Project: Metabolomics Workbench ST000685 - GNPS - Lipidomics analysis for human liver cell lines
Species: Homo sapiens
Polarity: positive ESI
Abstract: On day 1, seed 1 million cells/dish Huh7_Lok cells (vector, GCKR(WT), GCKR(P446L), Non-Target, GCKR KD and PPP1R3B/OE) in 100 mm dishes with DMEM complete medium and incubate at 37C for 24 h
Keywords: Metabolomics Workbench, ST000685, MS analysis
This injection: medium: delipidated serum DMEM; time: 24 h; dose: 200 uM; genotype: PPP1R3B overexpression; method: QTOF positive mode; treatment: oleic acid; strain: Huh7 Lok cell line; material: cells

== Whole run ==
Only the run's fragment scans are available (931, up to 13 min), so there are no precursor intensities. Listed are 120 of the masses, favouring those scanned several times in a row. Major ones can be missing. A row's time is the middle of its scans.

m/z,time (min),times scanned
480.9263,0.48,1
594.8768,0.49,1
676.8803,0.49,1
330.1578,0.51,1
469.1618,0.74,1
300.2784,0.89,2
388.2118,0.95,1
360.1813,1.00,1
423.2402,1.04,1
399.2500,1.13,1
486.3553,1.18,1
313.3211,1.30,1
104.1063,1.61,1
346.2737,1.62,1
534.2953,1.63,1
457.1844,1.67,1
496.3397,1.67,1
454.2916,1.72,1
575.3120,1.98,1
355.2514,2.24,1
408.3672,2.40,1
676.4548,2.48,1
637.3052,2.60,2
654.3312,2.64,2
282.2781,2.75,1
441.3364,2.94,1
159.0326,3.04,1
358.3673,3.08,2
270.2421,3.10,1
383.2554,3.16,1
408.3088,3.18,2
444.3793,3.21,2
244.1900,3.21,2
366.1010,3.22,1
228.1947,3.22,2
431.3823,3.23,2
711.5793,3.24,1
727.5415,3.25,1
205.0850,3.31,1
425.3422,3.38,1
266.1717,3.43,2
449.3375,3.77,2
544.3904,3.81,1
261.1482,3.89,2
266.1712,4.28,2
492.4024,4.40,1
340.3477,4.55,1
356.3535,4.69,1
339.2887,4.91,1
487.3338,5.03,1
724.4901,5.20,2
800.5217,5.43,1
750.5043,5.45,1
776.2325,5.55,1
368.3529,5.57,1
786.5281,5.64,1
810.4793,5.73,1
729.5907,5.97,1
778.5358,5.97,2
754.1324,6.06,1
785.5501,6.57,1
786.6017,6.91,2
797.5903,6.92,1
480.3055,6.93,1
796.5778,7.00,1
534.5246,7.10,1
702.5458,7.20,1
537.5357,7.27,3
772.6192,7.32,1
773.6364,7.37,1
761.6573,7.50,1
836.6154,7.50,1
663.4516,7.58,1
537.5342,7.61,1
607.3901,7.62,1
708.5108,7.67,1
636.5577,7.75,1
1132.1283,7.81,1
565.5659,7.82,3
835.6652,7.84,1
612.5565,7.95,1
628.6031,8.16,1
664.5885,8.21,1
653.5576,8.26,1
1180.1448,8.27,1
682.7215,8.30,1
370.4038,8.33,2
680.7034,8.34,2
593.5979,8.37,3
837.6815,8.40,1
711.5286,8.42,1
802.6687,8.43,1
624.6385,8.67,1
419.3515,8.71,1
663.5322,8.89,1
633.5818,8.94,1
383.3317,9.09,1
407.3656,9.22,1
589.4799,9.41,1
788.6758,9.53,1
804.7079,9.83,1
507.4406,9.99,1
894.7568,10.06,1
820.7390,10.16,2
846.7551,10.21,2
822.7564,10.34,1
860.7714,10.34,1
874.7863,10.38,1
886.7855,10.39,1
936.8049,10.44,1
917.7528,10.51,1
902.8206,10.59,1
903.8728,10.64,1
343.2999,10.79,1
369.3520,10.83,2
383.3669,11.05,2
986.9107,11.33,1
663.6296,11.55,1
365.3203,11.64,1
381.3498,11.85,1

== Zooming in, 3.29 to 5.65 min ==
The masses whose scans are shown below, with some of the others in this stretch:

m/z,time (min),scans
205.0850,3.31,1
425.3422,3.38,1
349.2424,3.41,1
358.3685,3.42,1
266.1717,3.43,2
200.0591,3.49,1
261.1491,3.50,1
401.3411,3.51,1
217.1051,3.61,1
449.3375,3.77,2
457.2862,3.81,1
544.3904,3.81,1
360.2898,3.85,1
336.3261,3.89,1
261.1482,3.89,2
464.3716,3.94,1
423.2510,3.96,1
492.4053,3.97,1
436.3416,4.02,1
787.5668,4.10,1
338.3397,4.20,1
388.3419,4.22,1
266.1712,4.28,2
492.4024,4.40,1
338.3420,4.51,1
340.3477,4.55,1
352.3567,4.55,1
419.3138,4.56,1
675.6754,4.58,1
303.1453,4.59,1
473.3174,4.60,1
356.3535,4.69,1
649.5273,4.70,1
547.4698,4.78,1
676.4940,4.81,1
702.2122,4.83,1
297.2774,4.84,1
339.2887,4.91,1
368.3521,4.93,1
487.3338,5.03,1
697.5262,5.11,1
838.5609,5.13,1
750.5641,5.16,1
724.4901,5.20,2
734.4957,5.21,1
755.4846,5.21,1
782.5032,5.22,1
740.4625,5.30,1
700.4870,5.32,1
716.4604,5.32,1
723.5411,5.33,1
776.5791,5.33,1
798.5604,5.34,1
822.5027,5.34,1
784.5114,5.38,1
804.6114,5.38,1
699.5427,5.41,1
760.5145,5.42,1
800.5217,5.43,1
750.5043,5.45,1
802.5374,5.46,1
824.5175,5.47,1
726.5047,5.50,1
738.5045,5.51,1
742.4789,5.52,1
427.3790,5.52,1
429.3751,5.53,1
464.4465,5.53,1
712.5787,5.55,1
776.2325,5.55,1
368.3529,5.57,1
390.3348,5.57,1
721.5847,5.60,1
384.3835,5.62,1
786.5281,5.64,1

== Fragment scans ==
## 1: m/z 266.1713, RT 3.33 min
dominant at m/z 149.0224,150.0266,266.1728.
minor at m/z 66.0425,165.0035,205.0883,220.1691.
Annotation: The ion is C13H25NNaO3+. This ion alone may not settle the call.

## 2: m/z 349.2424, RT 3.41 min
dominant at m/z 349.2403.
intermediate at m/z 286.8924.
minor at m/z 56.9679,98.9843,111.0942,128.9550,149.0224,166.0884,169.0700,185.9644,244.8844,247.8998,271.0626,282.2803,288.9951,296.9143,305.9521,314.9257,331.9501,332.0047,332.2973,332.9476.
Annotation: Formula: undetermined. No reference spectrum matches.

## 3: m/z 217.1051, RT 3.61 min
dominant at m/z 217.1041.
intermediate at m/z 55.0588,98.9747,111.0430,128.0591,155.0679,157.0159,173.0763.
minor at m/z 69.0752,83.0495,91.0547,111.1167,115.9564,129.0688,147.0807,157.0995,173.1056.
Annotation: By mass alone: 129.0688 C10H9+, 111.1167 C8H15+. Formula: undetermined. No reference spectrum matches.

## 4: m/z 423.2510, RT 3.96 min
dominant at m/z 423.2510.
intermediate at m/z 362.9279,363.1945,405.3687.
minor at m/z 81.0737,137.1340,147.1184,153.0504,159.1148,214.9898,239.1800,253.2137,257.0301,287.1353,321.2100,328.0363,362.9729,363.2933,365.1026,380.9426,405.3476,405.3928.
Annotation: Formula: undetermined. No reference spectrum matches.

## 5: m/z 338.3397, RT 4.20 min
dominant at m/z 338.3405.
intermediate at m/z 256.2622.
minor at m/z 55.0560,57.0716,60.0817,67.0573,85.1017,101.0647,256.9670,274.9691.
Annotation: Tentatively N-cyclohexylhexadecanamide, CCCCCCCCCCCCCCCC(=O)NC1CCCCC1 or a related isomer (C22H43NO, [M+H]+). Estimated probability 0.59.
Peaks: m/z 338.3405 C22H44NO+ (precursor); m/z 256.2622 C16H34NO+ (C6H10 lost); m/z 85.1017 C6H13+; m/z 60.0817 C3H10N+

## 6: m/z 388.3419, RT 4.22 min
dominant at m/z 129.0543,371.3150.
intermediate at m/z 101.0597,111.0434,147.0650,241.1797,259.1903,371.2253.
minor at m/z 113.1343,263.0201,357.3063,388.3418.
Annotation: The ion is C22H46NO4+. Estimated probability 1.00. Likely class: Fatty Acyls.
Peaks: m/z 388.3418 C22H46NO4+ (precursor); m/z 371.3150 C22H43O4+ (NH3 lost); m/z 259.1903 C14H27O4+; m/z 147.0650 C6H11O4+; m/z 129.0543 C6H9O3+; m/z 111.0434 C6H7O2+; m/z 101.0597 C5H9O2+

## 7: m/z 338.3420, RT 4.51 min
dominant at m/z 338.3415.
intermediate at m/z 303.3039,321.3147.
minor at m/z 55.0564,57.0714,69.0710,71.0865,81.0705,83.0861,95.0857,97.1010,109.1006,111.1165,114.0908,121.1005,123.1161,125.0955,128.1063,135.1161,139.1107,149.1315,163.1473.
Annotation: [M+H]+ of FA 22:1 amide, C22H43NO; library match, given at the level the spectrum supports. Compound class: fatty acid amide.
Peaks: m/z 338.3415 C22H44NO+ (precursor); m/z 321.3147 C22H41O+ (NH3 lost); m/z 303.3039 C22H39+ (H2O + NH3 lost); m/z 163.1473 C12H19+; m/z 149.1315 C11H17+; m/z 139.1107 C9H15O+; m/z 135.1161 C10H15+; m/z 128.1063 C7H14NO+; m/z 125.0955 C8H13O+; m/z 123.1161 C9H15+; m/z 121.1005 C9H13+; m/z 114.0908 C6H12NO+; m/z 111.1165 C8H15+; m/z 109.1006 C8H13+; m/z 97.1010 C7H13+; m/z 95.0857 C7H11+; m/z 83.0861 C6H11+; m/z 81.0705 C6H9+

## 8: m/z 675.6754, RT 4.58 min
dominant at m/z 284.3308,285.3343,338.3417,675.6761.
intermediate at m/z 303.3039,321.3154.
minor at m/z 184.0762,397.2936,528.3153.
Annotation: Comes out with scan 7, and the two masses fit one molecule, C22H43NO, as [M+H]+ there and [2M+H]+ here. That would make the ion C44H87N2O2+.
Peaks: m/z 675.6761 C44H87N2O2+ (precursor); m/z 338.3417 C22H44NO+; m/z 321.3154 C22H41O+; m/z 303.3039 C22H39+; m/z 284.3308 C19H42N+

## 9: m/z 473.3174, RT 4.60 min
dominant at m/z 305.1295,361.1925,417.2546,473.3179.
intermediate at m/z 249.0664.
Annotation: C29H46O3P+; most likely C29H45O3P as [M+H]+. No structure assigned. Estimated probability 0.92. Likely class: Benzene and substituted derivatives.
Peaks: m/z 473.3179 C29H46O3P+ (precursor); m/z 417.2546 C25H38O3P+ (C4H8 lost); m/z 361.1925 C21H30O3P+; m/z 305.1295 C17H22O3P+; m/z 249.0664 C13H14O3P+
Ranked candidates for C29H45O3P [M+H]+: CC(C)(C)c1ccc(OP(C)(=O)Oc2ccc(C(C)(C)C)cc2C(C)(C)C)c(C(C)(C)C)c1: 25%; bis(2,4-ditert-butylphenyl) methyl phosphite, COP(Oc1ccc(C(C)(C)C)cc1C(C)(C)C)Oc1ccc(C(C)(C)C)cc1C(C)(C)C: 14%; Cc1cc(C(C)(C)C)c(OP(O)Oc2ccc(C(C)(C)C)cc2C(C)(C)C)c(C(C)(C)C)c1: 11%; something else: 50%

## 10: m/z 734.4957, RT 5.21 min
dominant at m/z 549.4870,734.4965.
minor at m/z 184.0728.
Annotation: Fragments are those of a phosphatidylserine. Mass fits PS 32:1, C38H72NO10P, as [M+H]+.
Peaks: m/z 734.4965 C38H73NO10P+ (precursor); m/z 549.4870 C35H65O4+

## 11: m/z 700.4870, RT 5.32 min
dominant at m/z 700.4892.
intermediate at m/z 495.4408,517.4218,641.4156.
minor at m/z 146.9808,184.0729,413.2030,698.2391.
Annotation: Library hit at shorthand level: PC 28:0 | C36H72NO8P | [M+Na]+.
Peaks: m/z 700.4892 C36H72NNaO8P+ (precursor); m/z 641.4156 C33H63NaO8P+ (C3H9N lost); m/z 495.4408 C31H59O4+; m/z 413.2030 C19H35NaO6P+; m/z 146.9808 C2H5NaO4P+

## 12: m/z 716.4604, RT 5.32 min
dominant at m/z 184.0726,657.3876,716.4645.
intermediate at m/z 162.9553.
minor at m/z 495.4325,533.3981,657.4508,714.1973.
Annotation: Appears at about the same time as scan 11, and together they fit one molecule, C36H72NO8P, as [M+Na]+ there and [M+K]+ here. A weak lead: PC 28:0, C36H72NO8P, [M+K]+. Estimated probability 0.62.
Peaks: m/z 716.4645 C36H72KNO8P+ (precursor); m/z 657.3876 C33H63KO8P+ (C3H9N lost); m/z 162.9553 C2H5KO4P+

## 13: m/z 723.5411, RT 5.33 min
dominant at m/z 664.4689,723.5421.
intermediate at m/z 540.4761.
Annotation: A weak lead: SM 34:2;O2, C39H77N2O6P, [M+Na]+. Estimated probability 0.55.
Peaks: m/z 723.5421 C39H77N2NaO6P+ (precursor); m/z 664.4689 C36H68NNaO6P+ (C3H9N lost)

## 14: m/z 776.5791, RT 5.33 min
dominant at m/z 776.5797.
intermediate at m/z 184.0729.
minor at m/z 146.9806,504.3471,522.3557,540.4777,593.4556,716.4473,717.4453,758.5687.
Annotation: A weak lead: PC 34:1;O, C42H82NO9P, [M+H]+. Estimated probability 0.61.
Peaks: m/z 776.5797 C42H83NO9P+ (precursor); m/z 758.5687 C42H81NO8P+ (H2O lost); m/z 593.4556 C32H66O7P+; m/z 522.3557 C26H53NO7P+; m/z 184.0729 C5H15NO4P+

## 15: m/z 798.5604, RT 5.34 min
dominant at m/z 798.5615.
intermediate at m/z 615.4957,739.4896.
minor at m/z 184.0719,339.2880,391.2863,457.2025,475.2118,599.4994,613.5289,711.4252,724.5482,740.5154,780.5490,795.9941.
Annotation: Elutes with scan 14, and the two masses fit one molecule, C42H82NO9P, as [M+H]+ there and [M+Na]+ here. Likely the lipid PC 34:1;O (C42H82NO9P, [M+Na]+). Estimated probability 0.80.
Peaks: m/z 798.5615 C42H82NNaO9P+ (precursor); m/z 780.5490 C42H80NNaO8P+ (H2O lost); m/z 740.5154 C39H76NNaO8P+ (C3H6O lost); m/z 739.4896 C39H73NaO9P+ (C3H9N lost)

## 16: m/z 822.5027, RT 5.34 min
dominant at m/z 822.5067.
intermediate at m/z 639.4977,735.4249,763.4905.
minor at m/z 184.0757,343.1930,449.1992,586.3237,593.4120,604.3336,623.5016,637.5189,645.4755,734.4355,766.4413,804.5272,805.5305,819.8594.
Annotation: Best ion formula, uncertain: C48H69N3NaO7+. This ion alone may not settle the call.

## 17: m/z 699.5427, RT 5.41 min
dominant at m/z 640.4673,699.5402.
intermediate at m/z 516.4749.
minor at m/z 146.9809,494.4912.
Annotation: C37H77N2NaO6P+; most likely C37H77N2O6P as [M+Na]+. No structure assigned. Estimated probability 0.96.
Peaks: m/z 699.5402 C37H77N2NaO6P+ (precursor); m/z 640.4673 C34H68NNaO6P+ (C3H9N lost); m/z 494.4912 C32H64NO2+; m/z 146.9809 C2H5NaO4P+

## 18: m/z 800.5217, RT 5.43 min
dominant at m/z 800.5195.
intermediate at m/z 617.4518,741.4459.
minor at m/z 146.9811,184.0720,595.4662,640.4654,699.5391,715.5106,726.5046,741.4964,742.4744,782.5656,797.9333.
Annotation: A weak lead: PC 36:6, C44H76NO8P, [M+Na]+. Estimated probability 0.59.
Peaks: m/z 800.5195 C44H76NNaO8P+ (precursor); m/z 741.4459 C41H67NaO8P+ (C3H9N lost); m/z 146.9811 C2H5NaO4P+

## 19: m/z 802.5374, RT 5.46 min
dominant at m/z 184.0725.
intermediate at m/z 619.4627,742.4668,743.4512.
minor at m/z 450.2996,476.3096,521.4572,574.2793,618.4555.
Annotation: PC 38:8, C46H76NO8P, [M+H]+; phosphatidylcholine by its class-specific fragments.
Peaks: m/z 521.4572 C33H61O4+; m/z 184.0725 C5H15NO4P+

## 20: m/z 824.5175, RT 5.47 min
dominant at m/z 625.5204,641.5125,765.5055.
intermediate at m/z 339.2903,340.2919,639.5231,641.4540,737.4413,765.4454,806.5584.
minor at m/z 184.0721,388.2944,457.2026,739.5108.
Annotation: Appears at about the same time as scan 19, and together they fit one molecule, C46H76NO8P, as [M+H]+ there and [M+Na]+ here. Likely the lipid PC 38:8 (C46H76NO8P, [M+Na]+). This ion alone may not settle the call. Estimated probability 0.74.
Peaks: m/z 765.4454 C43H67NaO8P+ (C3H9N lost); m/z 339.2903 C21H39O3+

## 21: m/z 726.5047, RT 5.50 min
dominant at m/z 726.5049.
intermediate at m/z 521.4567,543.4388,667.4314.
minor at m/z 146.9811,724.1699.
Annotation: [M+Na]+ of PC 30:1, C38H74NO8P. Estimated probability 0.98.
Peaks: m/z 726.5049 C38H74NNaO8P+ (precursor); m/z 667.4314 C35H65NaO8P+ (C3H9N lost); m/z 521.4567 C33H61O4+; m/z 146.9811 C2H5NaO4P+

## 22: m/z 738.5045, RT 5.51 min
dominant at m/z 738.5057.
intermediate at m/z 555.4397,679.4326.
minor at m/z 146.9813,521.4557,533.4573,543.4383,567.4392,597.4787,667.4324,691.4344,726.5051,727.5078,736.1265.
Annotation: C39H74NNaO8P+; most likely C39H74NO8P as [M+Na]+. No structure assigned. Estimated probability 0.90. Likely class: Glycerophospholipids.
Peaks: m/z 738.5057 C39H74NNaO8P+ (precursor); m/z 679.4326 C36H65NaO8P+ (C3H9N lost); m/z 533.4573 C34H61O4+; m/z 146.9813 C2H5NaO4P+

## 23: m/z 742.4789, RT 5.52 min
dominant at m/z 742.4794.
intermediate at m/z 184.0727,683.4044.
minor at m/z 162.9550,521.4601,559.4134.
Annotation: Appears at about the same time as scan 21, and together they fit one molecule, C38H74NO8P, as [M+Na]+ there and [M+K]+ here. From this scan alone: Losses from the precursor: C3H9N to 683.4044. Formula candidates: C38H74KNO8P+, score 0.44. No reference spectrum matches.

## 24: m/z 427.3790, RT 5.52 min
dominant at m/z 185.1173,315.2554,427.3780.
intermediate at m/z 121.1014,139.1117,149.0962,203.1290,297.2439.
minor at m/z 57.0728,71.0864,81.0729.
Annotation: By mass alone: 149.0962 C10H13O+, 121.1014 C9H13+. Formula: undetermined. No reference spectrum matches.

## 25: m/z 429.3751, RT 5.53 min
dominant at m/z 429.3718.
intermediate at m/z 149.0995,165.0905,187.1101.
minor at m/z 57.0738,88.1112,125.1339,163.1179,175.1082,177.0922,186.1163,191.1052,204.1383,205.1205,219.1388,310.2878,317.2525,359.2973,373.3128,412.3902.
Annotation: Losses from the precursor: C4H8 to 373.3128. By mass alone: 88.1112 C5H14N+. Formula: undetermined. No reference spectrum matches.

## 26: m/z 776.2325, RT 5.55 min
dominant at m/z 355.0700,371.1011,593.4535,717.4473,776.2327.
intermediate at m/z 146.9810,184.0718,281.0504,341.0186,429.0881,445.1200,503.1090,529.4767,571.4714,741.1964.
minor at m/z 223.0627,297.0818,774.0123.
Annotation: Likely siloxane background ion. This scan alone may not settle the call. Estimated probability 0.93.

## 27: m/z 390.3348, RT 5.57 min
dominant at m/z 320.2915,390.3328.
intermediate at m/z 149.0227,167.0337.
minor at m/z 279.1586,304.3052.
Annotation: The ion is C23H45NNaO2+. This ion alone may not settle the call. Estimated probability 0.96.
Peaks: m/z 390.3328 C23H45NNaO2+ (precursor); m/z 320.2915 C19H39NNaO+ (C4H6O lost)

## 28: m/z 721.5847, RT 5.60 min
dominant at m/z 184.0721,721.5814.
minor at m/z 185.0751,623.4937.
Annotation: C39H82N2O7P+; most likely C39H81N2O7P as [M+H]+. No structure assigned. Estimated probability 0.74.
Peaks: m/z 721.5814 C39H82N2O7P+ (precursor); m/z 623.4937 C36H68N2O4P+; m/z 184.0721 C5H15NO4P+

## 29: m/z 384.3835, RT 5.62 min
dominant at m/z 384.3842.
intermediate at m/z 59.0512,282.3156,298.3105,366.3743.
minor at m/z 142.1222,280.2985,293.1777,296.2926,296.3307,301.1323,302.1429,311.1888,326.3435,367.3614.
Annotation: The ion is C24H50NO2+. Estimated probability 0.99.
Peaks: m/z 384.3842 C24H50NO2+ (precursor); m/z 366.3743 C24H48NO+ (H2O lost); m/z 298.3105 C19H40NO+ (C5H10O lost); m/z 296.3307 C20H42N+ (C4H8O2 lost); m/z 296.2926 C19H38NO+ (C5H12O lost); m/z 282.3156 C19H40N+; m/z 280.2985 C19H38N+; m/z 142.1222 C8H16NO+

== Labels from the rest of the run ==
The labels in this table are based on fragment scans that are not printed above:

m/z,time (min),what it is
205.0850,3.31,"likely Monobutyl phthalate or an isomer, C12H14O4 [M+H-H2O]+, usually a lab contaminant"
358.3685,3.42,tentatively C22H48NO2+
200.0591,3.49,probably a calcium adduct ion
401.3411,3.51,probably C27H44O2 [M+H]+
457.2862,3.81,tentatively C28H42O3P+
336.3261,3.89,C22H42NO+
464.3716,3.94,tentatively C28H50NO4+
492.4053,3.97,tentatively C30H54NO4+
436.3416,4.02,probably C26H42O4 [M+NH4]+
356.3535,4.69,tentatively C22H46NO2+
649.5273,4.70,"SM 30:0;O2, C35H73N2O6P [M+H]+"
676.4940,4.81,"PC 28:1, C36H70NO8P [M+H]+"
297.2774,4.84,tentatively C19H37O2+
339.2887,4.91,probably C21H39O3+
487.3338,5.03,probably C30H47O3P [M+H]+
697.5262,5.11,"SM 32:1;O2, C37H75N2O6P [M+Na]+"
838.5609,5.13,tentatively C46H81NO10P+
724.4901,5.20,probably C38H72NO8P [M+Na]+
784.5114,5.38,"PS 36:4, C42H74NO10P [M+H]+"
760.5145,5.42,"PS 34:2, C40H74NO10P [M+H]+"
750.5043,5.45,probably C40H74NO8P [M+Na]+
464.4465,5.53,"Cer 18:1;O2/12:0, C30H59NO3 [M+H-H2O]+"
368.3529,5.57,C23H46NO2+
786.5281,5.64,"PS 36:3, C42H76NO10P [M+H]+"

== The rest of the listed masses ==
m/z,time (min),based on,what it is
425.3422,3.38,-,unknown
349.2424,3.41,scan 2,unknown
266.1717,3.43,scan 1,probably C13H25NNaO3+
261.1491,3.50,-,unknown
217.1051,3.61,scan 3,unknown
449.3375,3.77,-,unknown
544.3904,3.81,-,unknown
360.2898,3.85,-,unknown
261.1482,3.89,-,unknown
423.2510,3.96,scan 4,unknown
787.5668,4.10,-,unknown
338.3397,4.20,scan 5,"tentatively N-cyclohexylhexadecanamide or an isomer, C22H43NO [M+H]+, usually a lab contaminant"
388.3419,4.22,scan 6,C22H46NO4+
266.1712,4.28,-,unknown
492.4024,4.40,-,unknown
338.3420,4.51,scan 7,"putatively FA 22:1 amide, C22H43NO [M+H]+, usually a lab contaminant"
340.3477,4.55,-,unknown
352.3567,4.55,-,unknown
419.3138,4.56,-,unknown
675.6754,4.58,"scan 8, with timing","probably [2M+H]+ of the molecule that gives 338.3420 (putatively FA 22:1 amide), usually a lab contaminant"
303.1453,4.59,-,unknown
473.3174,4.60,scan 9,probably C29H45O3P [M+H]+
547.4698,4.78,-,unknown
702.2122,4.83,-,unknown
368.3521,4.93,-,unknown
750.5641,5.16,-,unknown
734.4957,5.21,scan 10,"PS 32:1, C38H72NO10P [M+H]+"
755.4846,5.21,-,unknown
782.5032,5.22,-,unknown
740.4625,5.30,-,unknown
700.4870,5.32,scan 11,"putatively PC 28:0, C36H72NO8P [M+Na]+"
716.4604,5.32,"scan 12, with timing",probably [M+K]+ of the molecule that gives 700.4870 (putatively PC 28:0)
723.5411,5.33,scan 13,"tentatively SM 34:2;O2, C39H77N2O6P [M+Na]+"
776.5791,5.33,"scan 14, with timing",probably [M+H]+ of the molecule that gives 798.5604 (likely PC 34:1;O)
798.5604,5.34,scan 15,"likely PC 34:1;O, C42H82NO9P [M+Na]+"
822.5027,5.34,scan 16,tentatively C48H69N3NaO7+
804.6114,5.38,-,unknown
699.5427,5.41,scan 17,probably C37H77N2O6P [M+Na]+
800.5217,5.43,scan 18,"tentatively PC 36:6, C44H76NO8P [M+Na]+"
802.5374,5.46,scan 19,"PC 38:8, C46H76NO8P [M+H]+"
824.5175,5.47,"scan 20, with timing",probably [M+Na]+ of the molecule that gives 802.5374 (PC 38:8)
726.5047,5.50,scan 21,"PC 30:1, C38H74NO8P [M+Na]+"
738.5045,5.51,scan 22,probably C39H74NO8P [M+Na]+
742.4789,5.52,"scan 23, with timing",probably [M+K]+ of the molecule that gives 726.5047 (PC 30:1)
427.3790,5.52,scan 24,unknown
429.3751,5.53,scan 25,unknown
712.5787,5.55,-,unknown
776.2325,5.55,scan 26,probably a siloxane background ion
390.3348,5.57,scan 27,probably C23H45NNaO2+
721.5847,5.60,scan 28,probably C39H81N2O7P [M+H]+
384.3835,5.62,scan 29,C24H50NO2+

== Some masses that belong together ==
- At 4.51 min, 2 masses probably come from one molecule, putatively FA 22:1 amide (C22H43NO), usually a lab contaminant: 338.3420 [M+H]+ and 675.6754 [2M+H]+.
- At 5.32 min, 2 masses probably come from one molecule, putatively PC 28:0 (C36H72NO8P): 700.4870 [M+Na]+ and 716.4604 [M+K]+.
- At 5.34 min, 2 masses probably come from one molecule, likely PC 34:1;O (C42H82NO9P): 798.5604 [M+Na]+ and 776.5791 [M+H]+.
- At 5.46 min, 2 masses probably come from one molecule, PC 38:8 (C46H76NO8P): 802.5374 [M+H]+ and 824.5175 [M+Na]+.
- At 5.50 min, 2 masses probably come from one molecule, PC 30:1 (C38H74NO8P): 726.5047 [M+Na]+ and 742.4789 [M+K]+.